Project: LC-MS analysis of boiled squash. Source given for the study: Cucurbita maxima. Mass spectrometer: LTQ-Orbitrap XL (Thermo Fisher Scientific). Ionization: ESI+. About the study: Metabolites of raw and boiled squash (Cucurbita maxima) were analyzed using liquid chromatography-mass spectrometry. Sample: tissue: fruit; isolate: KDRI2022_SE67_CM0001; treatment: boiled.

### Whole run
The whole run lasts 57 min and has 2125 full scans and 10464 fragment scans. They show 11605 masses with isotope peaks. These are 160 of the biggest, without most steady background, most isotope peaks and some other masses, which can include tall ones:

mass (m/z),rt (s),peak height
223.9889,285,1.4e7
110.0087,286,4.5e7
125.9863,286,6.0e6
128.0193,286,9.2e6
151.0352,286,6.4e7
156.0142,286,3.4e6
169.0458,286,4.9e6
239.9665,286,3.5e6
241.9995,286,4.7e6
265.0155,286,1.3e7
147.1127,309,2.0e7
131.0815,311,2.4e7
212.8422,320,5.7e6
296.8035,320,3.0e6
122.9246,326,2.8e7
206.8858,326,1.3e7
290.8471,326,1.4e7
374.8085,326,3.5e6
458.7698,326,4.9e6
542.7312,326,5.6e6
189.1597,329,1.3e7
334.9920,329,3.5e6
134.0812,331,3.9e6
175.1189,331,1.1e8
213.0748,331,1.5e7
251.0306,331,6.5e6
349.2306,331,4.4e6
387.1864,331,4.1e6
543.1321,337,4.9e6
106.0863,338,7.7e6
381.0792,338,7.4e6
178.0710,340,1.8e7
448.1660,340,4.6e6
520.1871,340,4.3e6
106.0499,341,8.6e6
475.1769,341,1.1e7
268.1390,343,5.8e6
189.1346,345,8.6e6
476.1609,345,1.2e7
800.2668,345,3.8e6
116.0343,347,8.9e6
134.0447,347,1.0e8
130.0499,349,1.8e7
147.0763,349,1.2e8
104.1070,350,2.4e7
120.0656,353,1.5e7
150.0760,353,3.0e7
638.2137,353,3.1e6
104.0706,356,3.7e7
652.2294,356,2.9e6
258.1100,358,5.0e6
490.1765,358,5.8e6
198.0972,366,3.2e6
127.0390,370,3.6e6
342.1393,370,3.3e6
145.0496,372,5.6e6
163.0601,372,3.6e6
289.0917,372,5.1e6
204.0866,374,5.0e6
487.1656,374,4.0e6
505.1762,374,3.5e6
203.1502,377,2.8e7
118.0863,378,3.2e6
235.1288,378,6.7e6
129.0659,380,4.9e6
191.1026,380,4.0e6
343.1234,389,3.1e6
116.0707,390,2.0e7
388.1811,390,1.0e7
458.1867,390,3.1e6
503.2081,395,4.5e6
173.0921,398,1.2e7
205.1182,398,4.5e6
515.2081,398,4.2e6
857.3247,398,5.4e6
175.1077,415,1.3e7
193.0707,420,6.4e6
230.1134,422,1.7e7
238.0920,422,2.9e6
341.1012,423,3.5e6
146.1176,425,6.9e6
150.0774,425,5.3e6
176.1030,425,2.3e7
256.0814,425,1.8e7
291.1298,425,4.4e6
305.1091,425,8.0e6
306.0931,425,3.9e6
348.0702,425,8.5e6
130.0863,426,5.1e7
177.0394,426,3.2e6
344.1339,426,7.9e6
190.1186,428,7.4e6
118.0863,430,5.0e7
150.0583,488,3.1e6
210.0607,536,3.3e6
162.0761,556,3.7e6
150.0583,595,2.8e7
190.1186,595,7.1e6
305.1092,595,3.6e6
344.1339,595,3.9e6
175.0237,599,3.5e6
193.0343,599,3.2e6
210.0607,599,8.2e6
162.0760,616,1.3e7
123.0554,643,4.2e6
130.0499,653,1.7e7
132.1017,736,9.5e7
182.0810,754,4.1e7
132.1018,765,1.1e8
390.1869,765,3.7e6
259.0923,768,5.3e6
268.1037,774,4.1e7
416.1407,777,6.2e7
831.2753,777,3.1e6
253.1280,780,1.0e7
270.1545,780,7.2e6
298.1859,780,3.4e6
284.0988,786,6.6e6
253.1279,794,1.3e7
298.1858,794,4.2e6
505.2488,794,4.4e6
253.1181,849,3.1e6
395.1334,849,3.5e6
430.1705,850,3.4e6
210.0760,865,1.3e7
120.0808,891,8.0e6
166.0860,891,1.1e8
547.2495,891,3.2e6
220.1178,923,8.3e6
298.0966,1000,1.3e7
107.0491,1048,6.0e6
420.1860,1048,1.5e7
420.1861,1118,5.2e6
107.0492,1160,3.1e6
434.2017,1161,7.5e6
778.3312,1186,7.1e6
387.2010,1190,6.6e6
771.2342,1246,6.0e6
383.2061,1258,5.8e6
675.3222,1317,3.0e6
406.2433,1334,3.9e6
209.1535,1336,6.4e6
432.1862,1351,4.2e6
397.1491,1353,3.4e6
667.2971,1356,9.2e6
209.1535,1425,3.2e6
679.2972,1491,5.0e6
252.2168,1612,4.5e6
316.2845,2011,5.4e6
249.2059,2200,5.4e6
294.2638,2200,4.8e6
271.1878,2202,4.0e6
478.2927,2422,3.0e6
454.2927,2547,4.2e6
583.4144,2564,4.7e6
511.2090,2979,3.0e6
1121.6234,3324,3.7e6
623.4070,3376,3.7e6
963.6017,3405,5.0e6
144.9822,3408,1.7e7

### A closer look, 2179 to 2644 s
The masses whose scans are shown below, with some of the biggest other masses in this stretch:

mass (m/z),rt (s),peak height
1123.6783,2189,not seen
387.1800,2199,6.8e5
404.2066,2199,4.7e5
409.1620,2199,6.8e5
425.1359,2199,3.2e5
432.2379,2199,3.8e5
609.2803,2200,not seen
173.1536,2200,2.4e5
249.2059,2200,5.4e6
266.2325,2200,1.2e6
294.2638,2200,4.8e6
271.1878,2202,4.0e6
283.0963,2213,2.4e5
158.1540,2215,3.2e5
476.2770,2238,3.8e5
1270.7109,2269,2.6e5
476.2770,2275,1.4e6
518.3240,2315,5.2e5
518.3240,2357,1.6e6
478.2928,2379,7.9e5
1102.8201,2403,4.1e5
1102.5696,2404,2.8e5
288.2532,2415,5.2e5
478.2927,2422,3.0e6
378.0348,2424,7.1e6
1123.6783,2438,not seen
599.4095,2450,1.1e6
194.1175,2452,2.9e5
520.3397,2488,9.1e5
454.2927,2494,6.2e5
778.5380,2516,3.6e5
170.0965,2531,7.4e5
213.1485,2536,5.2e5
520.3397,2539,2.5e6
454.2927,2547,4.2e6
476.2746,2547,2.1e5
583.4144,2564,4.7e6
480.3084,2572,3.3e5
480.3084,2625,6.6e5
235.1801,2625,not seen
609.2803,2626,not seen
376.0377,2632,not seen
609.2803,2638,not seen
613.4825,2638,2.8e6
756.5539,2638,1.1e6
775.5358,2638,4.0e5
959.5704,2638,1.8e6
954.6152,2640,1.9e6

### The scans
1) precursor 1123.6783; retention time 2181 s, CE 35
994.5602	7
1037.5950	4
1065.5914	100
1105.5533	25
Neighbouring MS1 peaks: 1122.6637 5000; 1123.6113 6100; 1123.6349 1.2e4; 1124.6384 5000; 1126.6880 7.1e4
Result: C60H92N8NaO11+; most likely C60H92N8O11 as [M+Na]+. No structure assigned. A better scan would help confirm this.
Peak assignments:
1065.5914: C56H82N8NaO11+ loss of C4H10
Chance of each structure for C60H92N8O11 [M+Na]+:
Aureobasidin A, CCC(C)C1NC(=O)C2CCCN2C(=O)C(Cc2ccccc2)N(C)C(=O)C(Cc2ccccc2)NC(=O)C(C(C)C)N(C)C(=O)C(C(C)CC)OC(=O)C(C(C)(C)O)N(C)C(=O)C(CC(C)C)NC(=O)C(C(C)C)N(C)C1=O: 26%
something else: 74%

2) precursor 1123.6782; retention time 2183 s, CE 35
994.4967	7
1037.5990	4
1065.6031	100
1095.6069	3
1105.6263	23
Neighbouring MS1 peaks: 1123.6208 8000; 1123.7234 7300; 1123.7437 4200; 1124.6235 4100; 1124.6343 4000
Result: C60H92N8NaO11+; most likely C60H92N8O11 as [M+Na]+. No structure assigned. A better scan would help confirm this.
Peak assignments:
1065.6031: C56H82N8NaO11+ loss of C4H10
Chance of each structure for C60H92N8O11 [M+Na]+:
Aureobasidin A, CCC(C)C1NC(=O)C2CCCN2C(=O)C(Cc2ccccc2)N(C)C(=O)C(Cc2ccccc2)NC(=O)C(C(C)C)N(C)C(=O)C(C(C)CC)OC(=O)C(C(C)(C)O)N(C)C(=O)C(CC(C)C)NC(=O)C(C(C)C)N(C)C1=O: 29%
something else: 71%

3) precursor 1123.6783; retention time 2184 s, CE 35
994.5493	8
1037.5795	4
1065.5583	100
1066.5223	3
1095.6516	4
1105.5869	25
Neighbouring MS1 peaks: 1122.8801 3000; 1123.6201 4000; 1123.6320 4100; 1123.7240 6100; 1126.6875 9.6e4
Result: Best ion formula, uncertain: C60H92N8NaO11+. A better scan would help confirm this. Much of the strong signal is not assigned to this ion.

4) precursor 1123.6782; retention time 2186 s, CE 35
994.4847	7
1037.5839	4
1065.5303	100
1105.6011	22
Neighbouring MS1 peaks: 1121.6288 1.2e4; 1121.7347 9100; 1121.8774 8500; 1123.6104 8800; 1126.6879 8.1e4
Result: Best ion formula, uncertain: C60H92N8NaO11+. A better scan would help confirm this. Much of the strong signal is not assigned to this ion.

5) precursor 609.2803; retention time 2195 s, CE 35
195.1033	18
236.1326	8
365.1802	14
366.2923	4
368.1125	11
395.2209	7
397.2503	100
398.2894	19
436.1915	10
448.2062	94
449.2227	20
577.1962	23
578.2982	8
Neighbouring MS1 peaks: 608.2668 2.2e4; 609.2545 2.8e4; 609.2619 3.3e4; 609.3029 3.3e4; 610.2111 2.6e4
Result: Tentatively Reserpine, COC(=O)C1C2CC3c4[nH]c5cc(OC)ccc5c4CCN3CC2CC(OC(=O)c2cc(OC)c(OC)c(OC)c2)C1OC (C33H40N2O9, [M+H]+). A better scan would help confirm this.
Peak assignments:
195.1033: C11H15O3+
365.1802: C16H29O9+
368.1125: C20H18NO6+
449.2227: C30H29N2O2+
Chance of each structure for C33H40N2O9 [M+H]+:
Reserpine, COC(=O)C1C2CC3c4[nH]c5cc(OC)ccc5c4CCN3CC2CC(OC(=O)c2cc(OC)c(OC)c(OC)c2)C1OC: 51%
Methoserpidine, COC(=O)C1C2CC3c4[nH]c5ccc(OC)cc5c4CCN3CC2CC(OC(=O)c2cc(OC)c(OC)c(OC)c2)C1OC: 14%
something else: 35%

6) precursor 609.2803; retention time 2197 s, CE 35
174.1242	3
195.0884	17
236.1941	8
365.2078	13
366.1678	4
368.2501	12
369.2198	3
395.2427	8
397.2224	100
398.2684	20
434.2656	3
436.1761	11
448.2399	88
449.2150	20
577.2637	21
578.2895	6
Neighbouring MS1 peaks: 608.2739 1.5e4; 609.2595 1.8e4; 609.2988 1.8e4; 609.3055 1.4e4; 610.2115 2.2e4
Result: Tentatively Reserpine, COC(=O)C1C2CC3c4[nH]c5cc(OC)ccc5c4CCN3CC2CC(OC(=O)c2cc(OC)c(OC)c(OC)c2)C1OC (C33H40N2O9, [M+H]+). A better scan would help confirm this.
Peak assignments:
366.1678: C22H24NO4+
397.2224: C21H33O7+
398.2684: C25H36NO3+
436.1761: C25H26NO6+
Chance of each structure for C33H40N2O9 [M+H]+:
Reserpine, COC(=O)C1C2CC3c4[nH]c5cc(OC)ccc5c4CCN3CC2CC(OC(=O)c2cc(OC)c(OC)c(OC)c2)C1OC: 63%
Methoserpidine, COC(=O)C1C2CC3c4[nH]c5ccc(OC)cc5c4CCN3CC2CC(OC(=O)c2cc(OC)c(OC)c(OC)c2)C1OC: 13%
something else: 24%

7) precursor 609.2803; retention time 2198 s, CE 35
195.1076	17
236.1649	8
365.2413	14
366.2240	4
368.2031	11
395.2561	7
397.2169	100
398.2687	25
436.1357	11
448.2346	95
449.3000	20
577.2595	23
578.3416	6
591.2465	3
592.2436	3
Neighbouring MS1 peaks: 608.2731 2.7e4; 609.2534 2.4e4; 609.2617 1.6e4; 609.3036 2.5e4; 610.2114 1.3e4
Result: Tentatively Reserpine, COC(=O)C1C2CC3c4[nH]c5cc(OC)ccc5c4CCN3CC2CC(OC(=O)c2cc(OC)c(OC)c(OC)c2)C1OC or a related isomer (C33H40N2O9, [M+H]+).
Peak assignments:
236.1649: C14H22NO2+
365.2413: C20H33N2O4+
368.2031: C26H26NO+
398.2687: C25H36NO3+
436.1357: C24H22NO7+
448.2346: C24H34NO7+
577.2595: C32H37N2O8+ loss of CH4O
Chance of each structure for C33H40N2O9 [M+H]+:
Reserpine, COC(=O)C1C2CC3c4[nH]c5cc(OC)ccc5c4CCN3CC2CC(OC(=O)c2cc(OC)c(OC)c(OC)c2)C1OC: 32%
Methoserpidine, COC(=O)C1C2CC3c4[nH]c5ccc(OC)cc5c4CCN3CC2CC(OC(=O)c2cc(OC)c(OC)c(OC)c2)C1OC: 9%
something else: 59%

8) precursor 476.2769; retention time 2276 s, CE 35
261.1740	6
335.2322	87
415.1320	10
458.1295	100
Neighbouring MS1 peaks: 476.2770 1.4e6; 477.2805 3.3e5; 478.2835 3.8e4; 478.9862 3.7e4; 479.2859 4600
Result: Best ion formula, uncertain: C23H43NO7P+. A better scan would help confirm this. Much of the strong signal is not assigned to this ion.

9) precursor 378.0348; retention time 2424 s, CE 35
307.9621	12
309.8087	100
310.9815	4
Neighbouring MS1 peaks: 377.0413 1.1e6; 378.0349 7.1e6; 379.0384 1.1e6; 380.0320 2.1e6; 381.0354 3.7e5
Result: Best ion formula, uncertain: C15H17Cl3N3O2+. What was isolated is the M+2 isotope of that ion.

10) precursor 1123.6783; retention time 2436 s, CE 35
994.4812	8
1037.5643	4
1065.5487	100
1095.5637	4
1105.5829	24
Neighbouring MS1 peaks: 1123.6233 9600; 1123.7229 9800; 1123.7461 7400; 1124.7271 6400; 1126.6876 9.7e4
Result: Best ion formula, uncertain: C60H92N8NaO11+. A better scan would help confirm this. Much of the strong signal is not assigned to this ion.

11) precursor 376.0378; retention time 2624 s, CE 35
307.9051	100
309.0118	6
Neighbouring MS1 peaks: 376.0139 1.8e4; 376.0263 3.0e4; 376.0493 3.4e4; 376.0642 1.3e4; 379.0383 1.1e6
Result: Best ion formula, uncertain: C15H17Cl3N3O2+. A better scan would help confirm this. Much of the strong signal is not assigned to this ion.

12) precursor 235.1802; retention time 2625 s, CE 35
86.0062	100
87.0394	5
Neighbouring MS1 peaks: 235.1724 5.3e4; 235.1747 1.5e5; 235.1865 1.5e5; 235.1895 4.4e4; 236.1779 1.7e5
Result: Best ion formula, uncertain: C14H23N2O+. Much of the strong signal is not assigned to this ion.

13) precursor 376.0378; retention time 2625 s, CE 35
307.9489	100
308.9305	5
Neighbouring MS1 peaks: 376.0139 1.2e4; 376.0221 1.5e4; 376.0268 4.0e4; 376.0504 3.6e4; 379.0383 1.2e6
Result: Best ion formula, uncertain: C15H17Cl3N3O2+. A better scan would help confirm this. Much of the strong signal is not assigned to this ion.

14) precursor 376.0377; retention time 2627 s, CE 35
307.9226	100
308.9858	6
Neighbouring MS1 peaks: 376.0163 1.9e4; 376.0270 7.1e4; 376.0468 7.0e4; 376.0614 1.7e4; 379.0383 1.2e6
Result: Best ion formula, uncertain: C15H17Cl3N3O2+. A better scan would help confirm this. Much of the strong signal is not assigned to this ion.

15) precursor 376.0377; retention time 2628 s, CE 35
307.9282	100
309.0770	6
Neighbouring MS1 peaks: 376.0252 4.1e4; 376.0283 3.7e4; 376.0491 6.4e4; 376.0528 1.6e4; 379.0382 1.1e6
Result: Best ion formula, uncertain: C15H17Cl3N3O2+. A better scan would help confirm this. Much of the strong signal is not assigned to this ion.

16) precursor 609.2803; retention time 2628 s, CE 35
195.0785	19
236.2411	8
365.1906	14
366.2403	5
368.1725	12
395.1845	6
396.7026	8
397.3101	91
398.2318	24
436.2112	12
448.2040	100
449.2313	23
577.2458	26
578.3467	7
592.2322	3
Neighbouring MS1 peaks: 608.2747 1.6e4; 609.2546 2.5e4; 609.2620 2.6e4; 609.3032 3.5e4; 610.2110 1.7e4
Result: Tentatively Reserpine, COC(=O)C1C2CC3c4[nH]c5cc(OC)ccc5c4CCN3CC2CC(OC(=O)c2cc(OC)c(OC)c(OC)c2)C1OC (C33H40N2O9, [M+H]+).
Peak assignments:
195.0785: C14H11O+
368.1725: C18H26NO7+
398.2318: C24H32NO4+
436.2112: C26H30NO5+
Chance of each structure for C33H40N2O9 [M+H]+:
Reserpine, COC(=O)C1C2CC3c4[nH]c5cc(OC)ccc5c4CCN3CC2CC(OC(=O)c2cc(OC)c(OC)c(OC)c2)C1OC: 62%
Methoserpidine, COC(=O)C1C2CC3c4[nH]c5ccc(OC)cc5c4CCN3CC2CC(OC(=O)c2cc(OC)c(OC)c(OC)c2)C1OC: 11%
something else: 27%

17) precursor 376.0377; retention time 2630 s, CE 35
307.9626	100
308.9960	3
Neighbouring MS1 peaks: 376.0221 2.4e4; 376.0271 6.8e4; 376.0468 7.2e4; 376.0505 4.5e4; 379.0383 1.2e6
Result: Best ion formula, uncertain: C15H17Cl3N3O2+. A better scan would help confirm this. Much of the strong signal is not assigned to this ion.

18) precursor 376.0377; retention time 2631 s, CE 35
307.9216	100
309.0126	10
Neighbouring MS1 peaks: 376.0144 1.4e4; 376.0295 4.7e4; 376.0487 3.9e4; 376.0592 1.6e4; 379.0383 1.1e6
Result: Best ion formula, uncertain: C15H17Cl3N3O2+. A better scan would help confirm this. Much of the strong signal is not assigned to this ion.

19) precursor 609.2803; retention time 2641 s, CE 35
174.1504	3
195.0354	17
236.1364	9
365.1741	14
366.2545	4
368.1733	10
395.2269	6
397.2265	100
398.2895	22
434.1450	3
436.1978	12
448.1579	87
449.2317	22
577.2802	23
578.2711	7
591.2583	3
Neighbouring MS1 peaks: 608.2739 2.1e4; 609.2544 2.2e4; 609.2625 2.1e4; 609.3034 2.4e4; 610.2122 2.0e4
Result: Tentatively Reserpine, COC(=O)C1C2CC3c4[nH]c5cc(OC)ccc5c4CCN3CC2CC(OC(=O)c2cc(OC)c(OC)c(OC)c2)C1OC (C33H40N2O9, [M+H]+). A better scan would help confirm this.
Peak assignments:
397.2265: C27H29N2O+
436.1978: C22H30NO8+
448.1579: C22H26NO9+
Chance of each structure for C33H40N2O9 [M+H]+:
Reserpine, COC(=O)C1C2CC3c4[nH]c5cc(OC)ccc5c4CCN3CC2CC(OC(=O)c2cc(OC)c(OC)c(OC)c2)C1OC: 57%
Methoserpidine, COC(=O)C1C2CC3c4[nH]c5ccc(OC)cc5c4CCN3CC2CC(OC(=O)c2cc(OC)c(OC)c(OC)c2)C1OC: 6%
something else: 37%

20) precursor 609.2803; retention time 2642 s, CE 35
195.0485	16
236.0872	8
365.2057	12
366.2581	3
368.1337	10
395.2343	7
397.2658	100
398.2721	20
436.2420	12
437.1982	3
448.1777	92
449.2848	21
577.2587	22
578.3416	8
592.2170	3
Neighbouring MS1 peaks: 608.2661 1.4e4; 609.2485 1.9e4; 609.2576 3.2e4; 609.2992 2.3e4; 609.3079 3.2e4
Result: Tentatively Methoserpidine, COC(=O)C1C2CC3c4[nH]c5ccc(OC)cc5c4CCN3CC2CC(OC(=O)c2cc(OC)c(OC)c(OC)c2)C1OC or a related isomer (C33H40N2O9, [M+H]+). A better scan would help confirm this.
Peak assignments:
195.0485: C6H11O7+
365.2057: C19H29N2O5+
368.1337: C17H22NO8+
448.1777: C26H26NO6+
577.2587: C32H37N2O8+ loss of CH4O

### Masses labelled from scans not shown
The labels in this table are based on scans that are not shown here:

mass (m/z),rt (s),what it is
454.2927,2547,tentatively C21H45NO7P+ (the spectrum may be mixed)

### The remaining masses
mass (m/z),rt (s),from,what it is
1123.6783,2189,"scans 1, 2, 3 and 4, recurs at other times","probably C60H92N8O11 [M+Na]+ (not in the survey scan, so doubtful) (perhaps background, or a peak's tail)"
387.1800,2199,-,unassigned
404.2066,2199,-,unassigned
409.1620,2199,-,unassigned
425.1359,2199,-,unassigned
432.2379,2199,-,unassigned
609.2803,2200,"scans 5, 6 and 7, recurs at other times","tentatively Reserpine, C33H40N2O9 [M+H]+, often an added standard (not in the survey scan, so doubtful) (perhaps background, or a peak's tail)"
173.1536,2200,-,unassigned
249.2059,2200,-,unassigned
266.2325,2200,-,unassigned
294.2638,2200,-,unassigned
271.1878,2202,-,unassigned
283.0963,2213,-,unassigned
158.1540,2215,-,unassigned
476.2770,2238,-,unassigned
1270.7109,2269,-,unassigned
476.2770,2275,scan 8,tentatively C23H43NO7P+ (the spectrum may be mixed)
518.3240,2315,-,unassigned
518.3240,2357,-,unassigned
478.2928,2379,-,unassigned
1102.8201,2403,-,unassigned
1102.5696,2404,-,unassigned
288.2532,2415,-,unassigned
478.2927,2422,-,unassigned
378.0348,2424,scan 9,perhaps an isotope peak of C15H17Cl3N3O2+
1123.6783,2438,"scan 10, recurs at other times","tentatively C60H92N8NaO11+ (the spectrum may be mixed) (not in the survey scan, so doubtful) (perhaps background, or a peak's tail)"
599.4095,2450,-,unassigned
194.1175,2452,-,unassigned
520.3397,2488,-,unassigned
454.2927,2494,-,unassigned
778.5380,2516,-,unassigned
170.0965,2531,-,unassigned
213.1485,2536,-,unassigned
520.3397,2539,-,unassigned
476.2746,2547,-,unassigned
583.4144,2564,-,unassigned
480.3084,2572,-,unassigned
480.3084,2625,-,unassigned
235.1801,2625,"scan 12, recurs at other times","tentatively C14H23N2O+ (the spectrum may be mixed) (not in the survey scan, so doubtful) (perhaps background, or a peak's tail)"
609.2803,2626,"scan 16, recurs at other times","tentatively Reserpine, C33H40N2O9 [M+H]+, often an added standard (not in the survey scan, so doubtful) (perhaps background, or a peak's tail)"
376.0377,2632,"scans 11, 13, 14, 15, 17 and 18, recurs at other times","tentatively C15H17Cl3N3O2+ (the spectrum may be mixed) (not in the survey scan, so doubtful) (perhaps background, or a peak's tail)"
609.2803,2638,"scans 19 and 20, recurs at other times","tentatively Reserpine, C33H40N2O9 [M+H]+, often an added standard (not in the survey scan, so doubtful) (perhaps background, or a peak's tail)"
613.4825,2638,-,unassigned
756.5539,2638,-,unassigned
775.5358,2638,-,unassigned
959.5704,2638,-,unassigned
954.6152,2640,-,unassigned